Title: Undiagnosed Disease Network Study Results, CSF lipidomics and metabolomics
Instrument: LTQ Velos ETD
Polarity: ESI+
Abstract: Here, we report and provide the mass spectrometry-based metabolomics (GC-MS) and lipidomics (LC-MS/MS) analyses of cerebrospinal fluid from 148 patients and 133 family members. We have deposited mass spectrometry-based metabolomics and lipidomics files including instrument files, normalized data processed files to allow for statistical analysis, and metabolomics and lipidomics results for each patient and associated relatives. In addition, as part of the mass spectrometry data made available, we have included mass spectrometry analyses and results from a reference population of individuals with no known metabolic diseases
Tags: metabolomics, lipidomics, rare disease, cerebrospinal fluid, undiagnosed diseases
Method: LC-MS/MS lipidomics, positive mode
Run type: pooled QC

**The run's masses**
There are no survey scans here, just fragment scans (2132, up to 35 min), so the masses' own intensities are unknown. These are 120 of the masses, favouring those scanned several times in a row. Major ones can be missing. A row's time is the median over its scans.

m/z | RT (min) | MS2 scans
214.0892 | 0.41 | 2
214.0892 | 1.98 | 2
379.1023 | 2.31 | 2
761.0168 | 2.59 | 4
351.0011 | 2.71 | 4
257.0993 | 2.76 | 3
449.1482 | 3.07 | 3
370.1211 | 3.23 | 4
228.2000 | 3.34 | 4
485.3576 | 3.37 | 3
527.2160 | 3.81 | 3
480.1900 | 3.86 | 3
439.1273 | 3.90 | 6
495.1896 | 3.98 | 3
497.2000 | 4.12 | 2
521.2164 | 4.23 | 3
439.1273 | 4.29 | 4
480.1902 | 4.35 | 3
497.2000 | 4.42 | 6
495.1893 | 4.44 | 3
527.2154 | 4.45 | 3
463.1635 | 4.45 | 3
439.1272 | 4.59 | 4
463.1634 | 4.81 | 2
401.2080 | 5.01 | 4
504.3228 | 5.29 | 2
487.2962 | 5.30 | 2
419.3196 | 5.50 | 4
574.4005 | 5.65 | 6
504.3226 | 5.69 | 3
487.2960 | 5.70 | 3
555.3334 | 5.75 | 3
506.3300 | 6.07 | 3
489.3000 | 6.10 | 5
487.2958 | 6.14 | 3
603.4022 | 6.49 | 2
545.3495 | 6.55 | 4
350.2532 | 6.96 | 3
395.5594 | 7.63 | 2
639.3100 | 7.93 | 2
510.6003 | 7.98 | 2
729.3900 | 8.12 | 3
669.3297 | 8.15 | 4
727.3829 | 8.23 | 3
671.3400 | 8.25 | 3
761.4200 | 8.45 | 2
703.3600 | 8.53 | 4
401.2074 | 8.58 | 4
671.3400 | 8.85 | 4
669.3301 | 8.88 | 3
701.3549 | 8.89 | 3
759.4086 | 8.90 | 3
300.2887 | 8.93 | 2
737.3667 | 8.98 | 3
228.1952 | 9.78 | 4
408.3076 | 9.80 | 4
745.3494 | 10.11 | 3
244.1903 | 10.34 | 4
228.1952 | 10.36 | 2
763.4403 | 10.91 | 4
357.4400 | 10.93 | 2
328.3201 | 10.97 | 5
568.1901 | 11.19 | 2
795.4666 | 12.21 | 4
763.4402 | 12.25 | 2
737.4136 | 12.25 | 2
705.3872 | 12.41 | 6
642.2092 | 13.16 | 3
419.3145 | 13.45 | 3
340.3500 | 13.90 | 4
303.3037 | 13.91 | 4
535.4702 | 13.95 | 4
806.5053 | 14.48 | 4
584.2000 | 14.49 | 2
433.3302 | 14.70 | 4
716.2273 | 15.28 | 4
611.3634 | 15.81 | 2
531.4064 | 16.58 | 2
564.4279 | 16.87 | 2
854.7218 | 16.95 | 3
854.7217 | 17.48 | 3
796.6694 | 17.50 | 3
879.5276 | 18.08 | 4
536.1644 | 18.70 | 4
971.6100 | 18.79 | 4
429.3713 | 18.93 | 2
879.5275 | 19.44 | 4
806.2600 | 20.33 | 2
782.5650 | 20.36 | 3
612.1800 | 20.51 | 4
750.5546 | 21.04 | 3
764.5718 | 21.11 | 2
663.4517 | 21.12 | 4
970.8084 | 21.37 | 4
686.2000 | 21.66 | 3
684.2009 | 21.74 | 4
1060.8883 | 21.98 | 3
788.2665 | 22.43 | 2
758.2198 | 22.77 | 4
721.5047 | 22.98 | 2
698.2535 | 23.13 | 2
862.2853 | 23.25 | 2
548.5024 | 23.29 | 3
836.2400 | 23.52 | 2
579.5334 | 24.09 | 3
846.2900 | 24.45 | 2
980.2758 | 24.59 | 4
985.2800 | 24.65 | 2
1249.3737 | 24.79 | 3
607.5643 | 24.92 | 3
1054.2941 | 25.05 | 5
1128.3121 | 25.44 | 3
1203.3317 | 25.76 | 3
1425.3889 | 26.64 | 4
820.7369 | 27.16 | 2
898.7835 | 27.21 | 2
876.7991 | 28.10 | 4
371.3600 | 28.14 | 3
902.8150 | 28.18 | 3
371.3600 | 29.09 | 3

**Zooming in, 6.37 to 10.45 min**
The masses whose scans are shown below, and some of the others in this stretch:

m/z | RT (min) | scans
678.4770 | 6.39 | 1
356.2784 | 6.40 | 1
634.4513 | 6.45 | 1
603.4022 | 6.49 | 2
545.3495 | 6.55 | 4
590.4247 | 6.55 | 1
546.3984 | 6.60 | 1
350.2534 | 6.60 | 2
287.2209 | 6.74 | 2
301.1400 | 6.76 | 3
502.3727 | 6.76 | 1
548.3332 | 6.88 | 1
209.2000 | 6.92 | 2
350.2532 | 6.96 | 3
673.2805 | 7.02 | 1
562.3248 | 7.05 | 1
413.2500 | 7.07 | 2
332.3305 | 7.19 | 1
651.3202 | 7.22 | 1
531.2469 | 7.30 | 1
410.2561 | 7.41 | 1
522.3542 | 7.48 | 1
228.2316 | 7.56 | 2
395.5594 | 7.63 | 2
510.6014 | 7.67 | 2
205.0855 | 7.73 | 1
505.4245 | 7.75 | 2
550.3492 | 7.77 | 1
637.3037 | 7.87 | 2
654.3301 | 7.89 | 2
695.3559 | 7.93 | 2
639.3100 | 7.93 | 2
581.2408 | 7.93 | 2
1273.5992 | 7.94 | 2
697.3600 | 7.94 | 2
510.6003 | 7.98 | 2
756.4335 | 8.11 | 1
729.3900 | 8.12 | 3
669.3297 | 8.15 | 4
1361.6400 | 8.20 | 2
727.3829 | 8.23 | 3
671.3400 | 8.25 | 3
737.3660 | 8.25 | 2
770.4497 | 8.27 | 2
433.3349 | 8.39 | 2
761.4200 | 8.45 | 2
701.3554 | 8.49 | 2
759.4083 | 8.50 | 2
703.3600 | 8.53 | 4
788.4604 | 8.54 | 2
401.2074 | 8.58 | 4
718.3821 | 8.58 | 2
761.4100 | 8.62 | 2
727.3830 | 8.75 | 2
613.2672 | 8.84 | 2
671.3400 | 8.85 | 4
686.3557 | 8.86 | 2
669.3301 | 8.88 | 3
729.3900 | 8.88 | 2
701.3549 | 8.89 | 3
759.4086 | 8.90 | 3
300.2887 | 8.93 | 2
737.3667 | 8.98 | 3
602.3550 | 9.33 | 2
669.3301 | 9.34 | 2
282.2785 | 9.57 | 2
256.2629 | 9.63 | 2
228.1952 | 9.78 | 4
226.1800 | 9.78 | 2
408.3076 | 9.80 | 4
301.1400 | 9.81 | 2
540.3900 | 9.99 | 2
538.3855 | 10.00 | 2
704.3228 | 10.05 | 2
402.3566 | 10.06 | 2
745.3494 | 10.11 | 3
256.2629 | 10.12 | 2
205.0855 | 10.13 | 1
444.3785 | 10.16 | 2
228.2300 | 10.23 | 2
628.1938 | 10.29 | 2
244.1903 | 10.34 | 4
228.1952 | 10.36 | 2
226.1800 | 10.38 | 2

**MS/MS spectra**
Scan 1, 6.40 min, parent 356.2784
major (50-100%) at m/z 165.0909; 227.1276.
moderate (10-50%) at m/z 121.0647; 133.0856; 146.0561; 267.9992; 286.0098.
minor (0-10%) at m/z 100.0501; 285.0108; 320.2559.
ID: [M+NH4]+ of C20H34O4; best candidate, uncertain: CC(C)(C)CC(C)(C)c1ccc(OCCOCCOCCO)cc1.
Structure candidates for C20H34O4 [M+NH4]+, most likely first: CC(C)(C)CC(C)(C)c1ccc(OCCOCCOCCO)cc1 69%; CCCCCC(C)(C)c1ccc(OCCOCCOCCO)cc1 3%; none of these 28%
Peak formulas, by exact mass: 121.0647 = C8H9O+; 165.0909 = C10H13O2+; 227.1276 = C12H19O4+

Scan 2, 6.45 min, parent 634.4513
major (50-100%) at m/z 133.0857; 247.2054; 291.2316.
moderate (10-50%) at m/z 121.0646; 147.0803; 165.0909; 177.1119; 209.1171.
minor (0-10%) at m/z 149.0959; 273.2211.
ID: [M+NH4]+ of C33H60O10; best candidate, uncertain: Nonoxynol-9, CCCCCCCCCc1ccc(OCCOCCOCCOCCOCCOCCOCCOCCOCCO)cc1.
Structure candidates for C33H60O10 [M+NH4]+, most likely first: Nonoxynol-9, CCCCCCCCCc1ccc(OCCOCCOCCOCCOCCOCCOCCOCCOCCO)cc1 52%; CCC(C)CCC(CC)c1ccc(OCCOCCOCCOCCOCCOCCOCCOCCOCCO)cc1 7%; CCC(C)CC(C)(CC)c1ccc(OCCOCCOCCOCCOCCOCCOCCOCCOCCO)cc1 6%; CCCCCCC(C)(C)c1ccc(OCCOCCOCCOCCOCCOCCOCCOCCOCCO)cc1 5%; none of these 30%
Peak formulas, by exact mass: 121.0646 = C8H9O+; 133.0857 = C6H13O3+; 147.0803 = C10H11O+; 149.0959 = C10H13O+; 165.0909 = C10H13O2+; 177.1119 = C8H17O4+; 209.1171 = C12H17O3+; 247.2054 = C17H27O+; 273.2211 = C19H29O+; 291.2316 = C19H31O2+

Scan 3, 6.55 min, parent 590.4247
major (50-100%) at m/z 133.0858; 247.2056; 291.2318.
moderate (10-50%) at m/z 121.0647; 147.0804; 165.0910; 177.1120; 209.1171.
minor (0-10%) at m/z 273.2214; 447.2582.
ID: Tentatively CCCCCCCCCc1ccc(OCCOCCOCCOCCOCCOCCOCCOCCO)cc1 or a related isomer (C31H56O9, [M+NH4]+).
Structure candidates for C31H56O9 [M+NH4]+, most likely first: CCCCCCCCCc1ccc(OCCOCCOCCOCCOCCOCCOCCOCCO)cc1 32%; CCCCCCC(C)(C)c1ccc(OCCOCCOCCOCCOCCOCCOCCOCCO)cc1 6%; CCC(C)CCC(CC)c1ccc(OCCOCCOCCOCCOCCOCCOCCOCCO)cc1 4%; CCCCC(CCCC)c1ccc(OCCOCCOCCOCCOCCOCCOCCOCCO)cc1 4%; CCCCCC(C)(CC)c1ccc(OCCOCCOCCOCCOCCOCCOCCOCCO)cc1 3%; none of these 51%
Peak formulas, by exact mass: 121.0647 = C8H9O+; 147.0804 = C10H11O+; 165.0910 = C10H13O2+; 209.1171 = C12H17O3+; 247.2056 = C17H27O+; 273.2214 = C19H29O+; 291.2318 = C19H31O2+; 447.2582 = C22H39O9+

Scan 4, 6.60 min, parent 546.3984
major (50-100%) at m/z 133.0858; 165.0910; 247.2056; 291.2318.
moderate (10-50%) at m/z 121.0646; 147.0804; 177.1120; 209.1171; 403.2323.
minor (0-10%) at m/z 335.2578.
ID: Tentatively CCCCCCCCCc1ccc(OCCOCCOCCOCCOCCOCCOCCO)cc1 or a related isomer (C29H52O8, [M+NH4]+).
Structure candidates for C29H52O8 [M+NH4]+, most likely first: CCCCCCCCCc1ccc(OCCOCCOCCOCCOCCOCCOCCO)cc1 21%; CCCCCCC(C)(C)c1ccc(OCCOCCOCCOCCOCCOCCOCCO)cc1 17%; none of these 62%
Peak formulas, by exact mass: 121.0646 = C8H9O+; 147.0804 = C10H11O+; 165.0910 = C10H13O2+; 209.1171 = C12H17O3+; 247.2056 = C17H27O+; 291.2318 = C19H31O2+; 403.2323 = C20H35O8+

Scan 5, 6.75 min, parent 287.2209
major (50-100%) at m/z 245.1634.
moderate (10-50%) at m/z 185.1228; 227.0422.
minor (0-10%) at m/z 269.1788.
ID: Composition C16H31O4+; not identified further. A better scan would help confirm this. Some main peaks are unassigned, so the spectrum may be mixed.

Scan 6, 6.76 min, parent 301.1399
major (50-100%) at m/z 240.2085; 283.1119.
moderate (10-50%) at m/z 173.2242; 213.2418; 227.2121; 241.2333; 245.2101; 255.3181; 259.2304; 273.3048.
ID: Composition C16H22NaO4+; not identified further. Another ion of the same compound would help confirm this.

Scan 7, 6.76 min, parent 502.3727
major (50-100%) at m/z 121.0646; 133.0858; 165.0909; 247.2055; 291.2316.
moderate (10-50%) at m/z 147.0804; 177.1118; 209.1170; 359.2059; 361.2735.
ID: Tentatively CCCCCCCCCc1ccc(OCCOCCOCCOCCOCCOCCO)cc1 or a related isomer (C27H48O7, [M+NH4]+). Likely class: Benzene and substituted derivatives.
Structure candidates for C27H48O7 [M+NH4]+, most likely first: CCCCCCCCCc1ccc(OCCOCCOCCOCCOCCOCCO)cc1 37%; CCCCCCC(C)(C)c1ccc(OCCOCCOCCOCCOCCOCCO)cc1 29%; CCC(C)CCC(CC)c1ccc(OCCOCCOCCOCCOCCOCCO)cc1 4%; none of these 30%
Peak formulas, by exact mass: 121.0646 = C8H9O+; 147.0804 = C10H11O+; 165.0909 = C10H13O2+; 209.1170 = C12H17O3+; 247.2055 = C17H27O+; 359.2059 = C18H31O7+

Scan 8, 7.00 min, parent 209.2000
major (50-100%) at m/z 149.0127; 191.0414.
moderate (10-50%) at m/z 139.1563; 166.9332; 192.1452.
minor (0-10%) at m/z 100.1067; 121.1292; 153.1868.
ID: Likely siloxane background ion. A better scan would help confirm this.

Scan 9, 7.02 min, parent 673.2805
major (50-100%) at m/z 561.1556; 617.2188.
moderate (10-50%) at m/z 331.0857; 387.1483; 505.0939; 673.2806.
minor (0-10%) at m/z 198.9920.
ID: Mass differences fit C4H8 to 617.2188. Formula candidates: C33H46NaO13+, score 0.37. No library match.

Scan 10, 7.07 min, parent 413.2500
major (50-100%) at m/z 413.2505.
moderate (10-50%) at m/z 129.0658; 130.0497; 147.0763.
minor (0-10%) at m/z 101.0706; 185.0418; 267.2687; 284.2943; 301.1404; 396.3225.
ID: By mass alone: 147.0763 C5H11N2O3+, 130.0497 C5H8NO3+, 129.0658 C5H9N2O2+, 101.0706 C4H9N2O+. No confident formula. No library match.

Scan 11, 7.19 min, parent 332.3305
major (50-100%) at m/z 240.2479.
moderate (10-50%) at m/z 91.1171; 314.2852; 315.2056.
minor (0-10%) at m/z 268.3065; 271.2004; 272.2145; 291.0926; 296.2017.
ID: Tentative composition C23H42N+.

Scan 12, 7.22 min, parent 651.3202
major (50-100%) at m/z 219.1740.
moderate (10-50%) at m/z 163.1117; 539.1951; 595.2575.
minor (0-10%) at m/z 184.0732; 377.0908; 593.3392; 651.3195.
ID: Mass differences fit C4H8 to 595.2575. By mass alone: 163.1117 C11H15O+. No confident formula. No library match.

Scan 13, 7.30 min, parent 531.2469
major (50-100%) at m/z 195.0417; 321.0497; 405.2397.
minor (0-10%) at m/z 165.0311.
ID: Formula candidates: C22H45O10P2+, score 0.48; C27H41NaO7P+, score 0.45. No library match.

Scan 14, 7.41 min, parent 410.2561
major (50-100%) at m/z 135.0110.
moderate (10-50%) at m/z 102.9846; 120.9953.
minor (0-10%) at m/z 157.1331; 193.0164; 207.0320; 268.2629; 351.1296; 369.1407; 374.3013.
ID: Tentative composition C19H40NO6S+.
Structure candidates for C19H36O6S [M+NH4]+, most likely first: CCCCCCCCCCCCOC(=O)CCS(=O)(=O)CCC(=O)OC (in silico) 15%; none of these 85%
Peak formulas, by exact mass: 102.9846 = C3H3O2S+; 120.9953 = C3H5O3S+; 135.0110 = C4H7O3S+; 193.0164 = C6H9O5S+; 207.0320 = C7H11O5S+; 268.2629 = C17H34NO+

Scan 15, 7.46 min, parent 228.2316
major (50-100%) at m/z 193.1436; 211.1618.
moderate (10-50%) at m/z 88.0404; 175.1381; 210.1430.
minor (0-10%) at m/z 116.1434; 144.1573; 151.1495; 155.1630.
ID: Composition C14H30NO+; not identified further. A better scan would help confirm this. Some main peaks are unassigned, so the spectrum may be mixed.

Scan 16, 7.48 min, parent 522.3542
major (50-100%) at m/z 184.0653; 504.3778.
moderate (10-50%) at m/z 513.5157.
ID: Tentative composition C26H53NO7P+.

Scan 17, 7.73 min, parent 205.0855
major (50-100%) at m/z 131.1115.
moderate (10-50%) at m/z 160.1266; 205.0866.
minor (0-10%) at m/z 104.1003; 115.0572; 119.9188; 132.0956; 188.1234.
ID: Tentative composition C12H13O3+. A better scan would help confirm this. Some main peaks are unassigned, so the spectrum may be mixed.

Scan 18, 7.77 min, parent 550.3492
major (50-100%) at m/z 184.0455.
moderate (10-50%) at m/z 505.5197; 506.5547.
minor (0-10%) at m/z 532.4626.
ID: Tentative composition C27H53NO8P+.

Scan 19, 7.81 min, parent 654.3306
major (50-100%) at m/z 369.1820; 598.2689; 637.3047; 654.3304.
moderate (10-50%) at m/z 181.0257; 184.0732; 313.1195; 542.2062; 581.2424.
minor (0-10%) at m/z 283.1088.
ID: Tentative composition C33H54NO8P2+. A better scan would help confirm this.
Peak formulas, by exact mass: 181.0257 = C5H10O5P+; 184.0732 = C5H15NO4P+; 283.1088 = C14H20O4P+; 313.1195 = C15H22O5P+; 369.1820 = C19H30O5P+; 542.2062 = C25H38NO8P2+; 581.2424 = C29H43O8P2+ loss of C4H11N; 598.2689 = C29H46NO8P2+ loss of C4H8; 637.3047 = C33H51O8P2+ loss of NH3; 654.3304 = C33H54NO8P2+ (precursor)

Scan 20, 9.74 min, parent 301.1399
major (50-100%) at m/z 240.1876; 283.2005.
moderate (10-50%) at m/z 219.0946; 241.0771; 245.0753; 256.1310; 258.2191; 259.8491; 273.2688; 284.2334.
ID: Composition C16H22NaO4+; not identified further. Another ion of the same compound would help confirm this.

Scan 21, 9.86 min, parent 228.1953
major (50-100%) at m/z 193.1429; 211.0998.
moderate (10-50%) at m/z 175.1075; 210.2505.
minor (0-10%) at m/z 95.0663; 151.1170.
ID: Composition C13H26NO2+; not identified further. Some main peaks are unassigned, so the spectrum may be mixed.

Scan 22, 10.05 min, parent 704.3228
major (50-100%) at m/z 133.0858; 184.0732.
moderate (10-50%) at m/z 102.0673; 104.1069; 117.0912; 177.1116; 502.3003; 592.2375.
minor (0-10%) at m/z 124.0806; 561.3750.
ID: By mass alone: 133.0858 C6H13O3+, 117.0912 C6H13O2+, 104.1069 C5H14NO+. Possible markers: 133.0858 (polyethylene glycol unit). No confident formula. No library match.

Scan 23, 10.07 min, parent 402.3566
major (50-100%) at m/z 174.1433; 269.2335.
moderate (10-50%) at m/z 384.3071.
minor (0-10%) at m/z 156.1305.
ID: Tentative composition C23H48NO4+.

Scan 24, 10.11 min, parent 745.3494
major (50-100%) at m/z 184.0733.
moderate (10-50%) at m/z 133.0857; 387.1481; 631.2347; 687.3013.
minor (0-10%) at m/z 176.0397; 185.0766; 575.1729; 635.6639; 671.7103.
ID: By mass alone: 133.0857 C6H13O3+. No confident formula. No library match.

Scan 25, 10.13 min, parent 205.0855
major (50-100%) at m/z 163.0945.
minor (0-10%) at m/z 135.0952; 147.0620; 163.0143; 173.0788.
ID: Tentative composition C12H13O3+. Some main peaks are unassigned, so the spectrum may be mixed.

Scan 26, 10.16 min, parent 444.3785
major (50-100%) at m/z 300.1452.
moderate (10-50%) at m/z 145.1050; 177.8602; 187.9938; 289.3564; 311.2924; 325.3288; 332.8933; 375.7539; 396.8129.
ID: Likely siloxane background ion. A better scan would help confirm this.

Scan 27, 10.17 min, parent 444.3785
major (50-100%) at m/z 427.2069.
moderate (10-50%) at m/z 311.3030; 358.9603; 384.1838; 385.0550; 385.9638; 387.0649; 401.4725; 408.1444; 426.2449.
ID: Likely siloxane background ion. A better scan would help confirm this.

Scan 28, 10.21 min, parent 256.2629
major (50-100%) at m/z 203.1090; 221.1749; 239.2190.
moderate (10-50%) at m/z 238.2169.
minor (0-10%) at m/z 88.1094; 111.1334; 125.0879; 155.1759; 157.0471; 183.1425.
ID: Tentative composition C16H34NO+. Some main peaks are unassigned, so the spectrum may be mixed.

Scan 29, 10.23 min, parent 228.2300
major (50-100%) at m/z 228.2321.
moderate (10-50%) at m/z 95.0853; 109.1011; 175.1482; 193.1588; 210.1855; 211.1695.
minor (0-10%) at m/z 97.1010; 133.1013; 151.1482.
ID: By mass alone: 97.1010 C7H13+. No confident formula. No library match.

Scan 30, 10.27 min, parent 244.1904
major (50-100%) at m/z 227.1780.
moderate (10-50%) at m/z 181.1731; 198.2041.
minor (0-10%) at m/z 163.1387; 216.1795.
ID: Tentative composition C13H26NO3+. A better scan would help confirm this. Some main peaks are unassigned, so the spectrum may be mixed.

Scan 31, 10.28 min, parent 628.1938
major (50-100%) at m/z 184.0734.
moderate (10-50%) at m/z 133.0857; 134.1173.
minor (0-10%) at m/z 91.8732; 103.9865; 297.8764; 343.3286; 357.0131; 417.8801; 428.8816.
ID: By mass alone: 134.1173 C6H16NO2+, 133.0857 C6H13O3+. Possible markers: 133.0857 (polyethylene glycol unit). No confident formula. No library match.

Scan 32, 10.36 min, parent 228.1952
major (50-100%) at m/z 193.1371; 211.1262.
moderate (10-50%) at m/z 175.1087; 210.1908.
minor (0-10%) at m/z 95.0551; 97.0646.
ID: Tentative composition C13H26NO2+. Some main peaks are unassigned, so the spectrum may be mixed.

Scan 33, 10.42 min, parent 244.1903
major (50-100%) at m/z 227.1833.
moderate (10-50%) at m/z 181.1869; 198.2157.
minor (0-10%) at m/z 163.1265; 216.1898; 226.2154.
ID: Tentative composition C13H26NO3+. A better scan would help confirm this. Some main peaks are unassigned, so the spectrum may be mixed.

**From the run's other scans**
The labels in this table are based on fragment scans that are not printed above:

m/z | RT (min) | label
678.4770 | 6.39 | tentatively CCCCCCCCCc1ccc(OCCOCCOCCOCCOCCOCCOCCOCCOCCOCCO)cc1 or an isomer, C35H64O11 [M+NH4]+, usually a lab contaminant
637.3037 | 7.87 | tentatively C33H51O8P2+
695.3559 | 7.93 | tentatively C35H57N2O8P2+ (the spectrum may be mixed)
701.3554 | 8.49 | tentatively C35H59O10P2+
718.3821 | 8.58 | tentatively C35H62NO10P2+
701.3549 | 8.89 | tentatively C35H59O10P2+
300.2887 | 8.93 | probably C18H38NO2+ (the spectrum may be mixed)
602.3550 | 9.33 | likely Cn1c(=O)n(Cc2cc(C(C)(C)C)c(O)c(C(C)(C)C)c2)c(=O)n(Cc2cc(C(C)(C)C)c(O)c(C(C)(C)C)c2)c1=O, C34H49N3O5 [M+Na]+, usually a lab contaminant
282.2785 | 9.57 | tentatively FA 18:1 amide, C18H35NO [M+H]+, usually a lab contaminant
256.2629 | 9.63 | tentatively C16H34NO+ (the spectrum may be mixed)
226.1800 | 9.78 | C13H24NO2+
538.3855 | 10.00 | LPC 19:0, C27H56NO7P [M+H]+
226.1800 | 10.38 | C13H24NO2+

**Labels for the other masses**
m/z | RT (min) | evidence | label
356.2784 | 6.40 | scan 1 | tentatively CC(C)(C)CC(C)(C)c1ccc(OCCOCCOCCO)cc1, C20H34O4 [M+NH4]+, usually a lab contaminant
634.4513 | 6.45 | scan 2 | tentatively Nonoxynol-9, C33H60O10 [M+NH4]+, usually a lab contaminant
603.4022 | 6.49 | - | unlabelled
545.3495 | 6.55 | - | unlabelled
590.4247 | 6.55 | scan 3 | tentatively CCCCCCCCCc1ccc(OCCOCCOCCOCCOCCOCCOCCOCCO)cc1 or an isomer, C31H56O9 [M+NH4]+, usually a lab contaminant
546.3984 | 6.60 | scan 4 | tentatively CCCCCCCCCc1ccc(OCCOCCOCCOCCOCCOCCOCCO)cc1 or an isomer, C29H52O8 [M+NH4]+, usually a lab contaminant
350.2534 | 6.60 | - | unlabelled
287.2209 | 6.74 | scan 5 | probably C16H31O4+ (the spectrum may be mixed)
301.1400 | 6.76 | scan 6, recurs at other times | probably C16H22NaO4+ (perhaps background, or a peak's tail)
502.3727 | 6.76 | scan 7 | tentatively CCCCCCCCCc1ccc(OCCOCCOCCOCCOCCOCCO)cc1 or an isomer, C27H48O7 [M+NH4]+, usually a lab contaminant
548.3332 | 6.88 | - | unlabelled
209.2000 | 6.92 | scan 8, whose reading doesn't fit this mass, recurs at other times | unlabelled (perhaps background, or a peak's tail)
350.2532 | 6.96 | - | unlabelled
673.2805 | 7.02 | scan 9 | unlabelled
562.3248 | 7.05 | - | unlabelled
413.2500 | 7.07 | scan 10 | unlabelled
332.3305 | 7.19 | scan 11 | tentatively C23H42N+
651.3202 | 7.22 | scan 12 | unlabelled
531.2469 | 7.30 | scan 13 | unlabelled
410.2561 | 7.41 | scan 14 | tentatively C19H40NO6S+
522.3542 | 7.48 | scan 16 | tentatively C26H53NO7P+
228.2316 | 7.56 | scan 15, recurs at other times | probably C14H30NO+ (the spectrum may be mixed) (perhaps background, or a peak's tail)
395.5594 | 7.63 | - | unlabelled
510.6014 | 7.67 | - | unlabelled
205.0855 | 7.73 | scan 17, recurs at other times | tentatively C12H13O3+ (the spectrum may be mixed) (perhaps background, or a peak's tail)
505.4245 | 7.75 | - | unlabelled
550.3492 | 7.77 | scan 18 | tentatively C27H53NO8P+
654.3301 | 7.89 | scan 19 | tentatively C33H54NO8P2+
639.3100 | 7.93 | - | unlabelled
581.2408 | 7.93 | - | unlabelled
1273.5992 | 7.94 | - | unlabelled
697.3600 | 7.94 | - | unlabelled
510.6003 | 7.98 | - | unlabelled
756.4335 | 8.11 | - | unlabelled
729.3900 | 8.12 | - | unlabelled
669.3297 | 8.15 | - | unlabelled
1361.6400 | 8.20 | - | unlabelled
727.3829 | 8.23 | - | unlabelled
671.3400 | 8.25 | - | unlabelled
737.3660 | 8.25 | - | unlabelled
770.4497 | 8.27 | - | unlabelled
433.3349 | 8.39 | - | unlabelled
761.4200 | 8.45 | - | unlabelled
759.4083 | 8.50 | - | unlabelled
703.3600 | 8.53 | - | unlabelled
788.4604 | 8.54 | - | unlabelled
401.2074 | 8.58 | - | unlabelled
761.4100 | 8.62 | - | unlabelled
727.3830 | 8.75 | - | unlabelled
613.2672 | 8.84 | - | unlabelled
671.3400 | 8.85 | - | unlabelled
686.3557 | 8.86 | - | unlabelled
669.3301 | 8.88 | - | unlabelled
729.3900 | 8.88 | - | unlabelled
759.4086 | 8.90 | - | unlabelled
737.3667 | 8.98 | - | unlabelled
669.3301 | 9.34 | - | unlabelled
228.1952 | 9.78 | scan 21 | probably C13H26NO2+ (the spectrum may be mixed)
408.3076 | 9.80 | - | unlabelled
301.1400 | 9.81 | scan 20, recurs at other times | probably C16H22NaO4+ (perhaps background, or a peak's tail)
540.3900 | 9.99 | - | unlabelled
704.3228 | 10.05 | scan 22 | unlabelled
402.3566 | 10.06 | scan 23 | tentatively C23H48NO4+
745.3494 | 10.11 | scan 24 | unlabelled
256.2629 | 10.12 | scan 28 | tentatively C16H34NO+ (the spectrum may be mixed)
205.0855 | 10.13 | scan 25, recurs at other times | tentatively C12H13O3+ (the spectrum may be mixed) (perhaps background, or a peak's tail)
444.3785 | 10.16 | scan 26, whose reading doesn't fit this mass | unlabelled
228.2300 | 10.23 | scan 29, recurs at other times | unlabelled (perhaps background, or a peak's tail)
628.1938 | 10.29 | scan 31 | unlabelled
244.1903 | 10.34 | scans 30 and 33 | tentatively C13H26NO3+ (the spectrum may be mixed)
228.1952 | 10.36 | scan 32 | tentatively C13H26NO2+ (the spectrum may be mixed)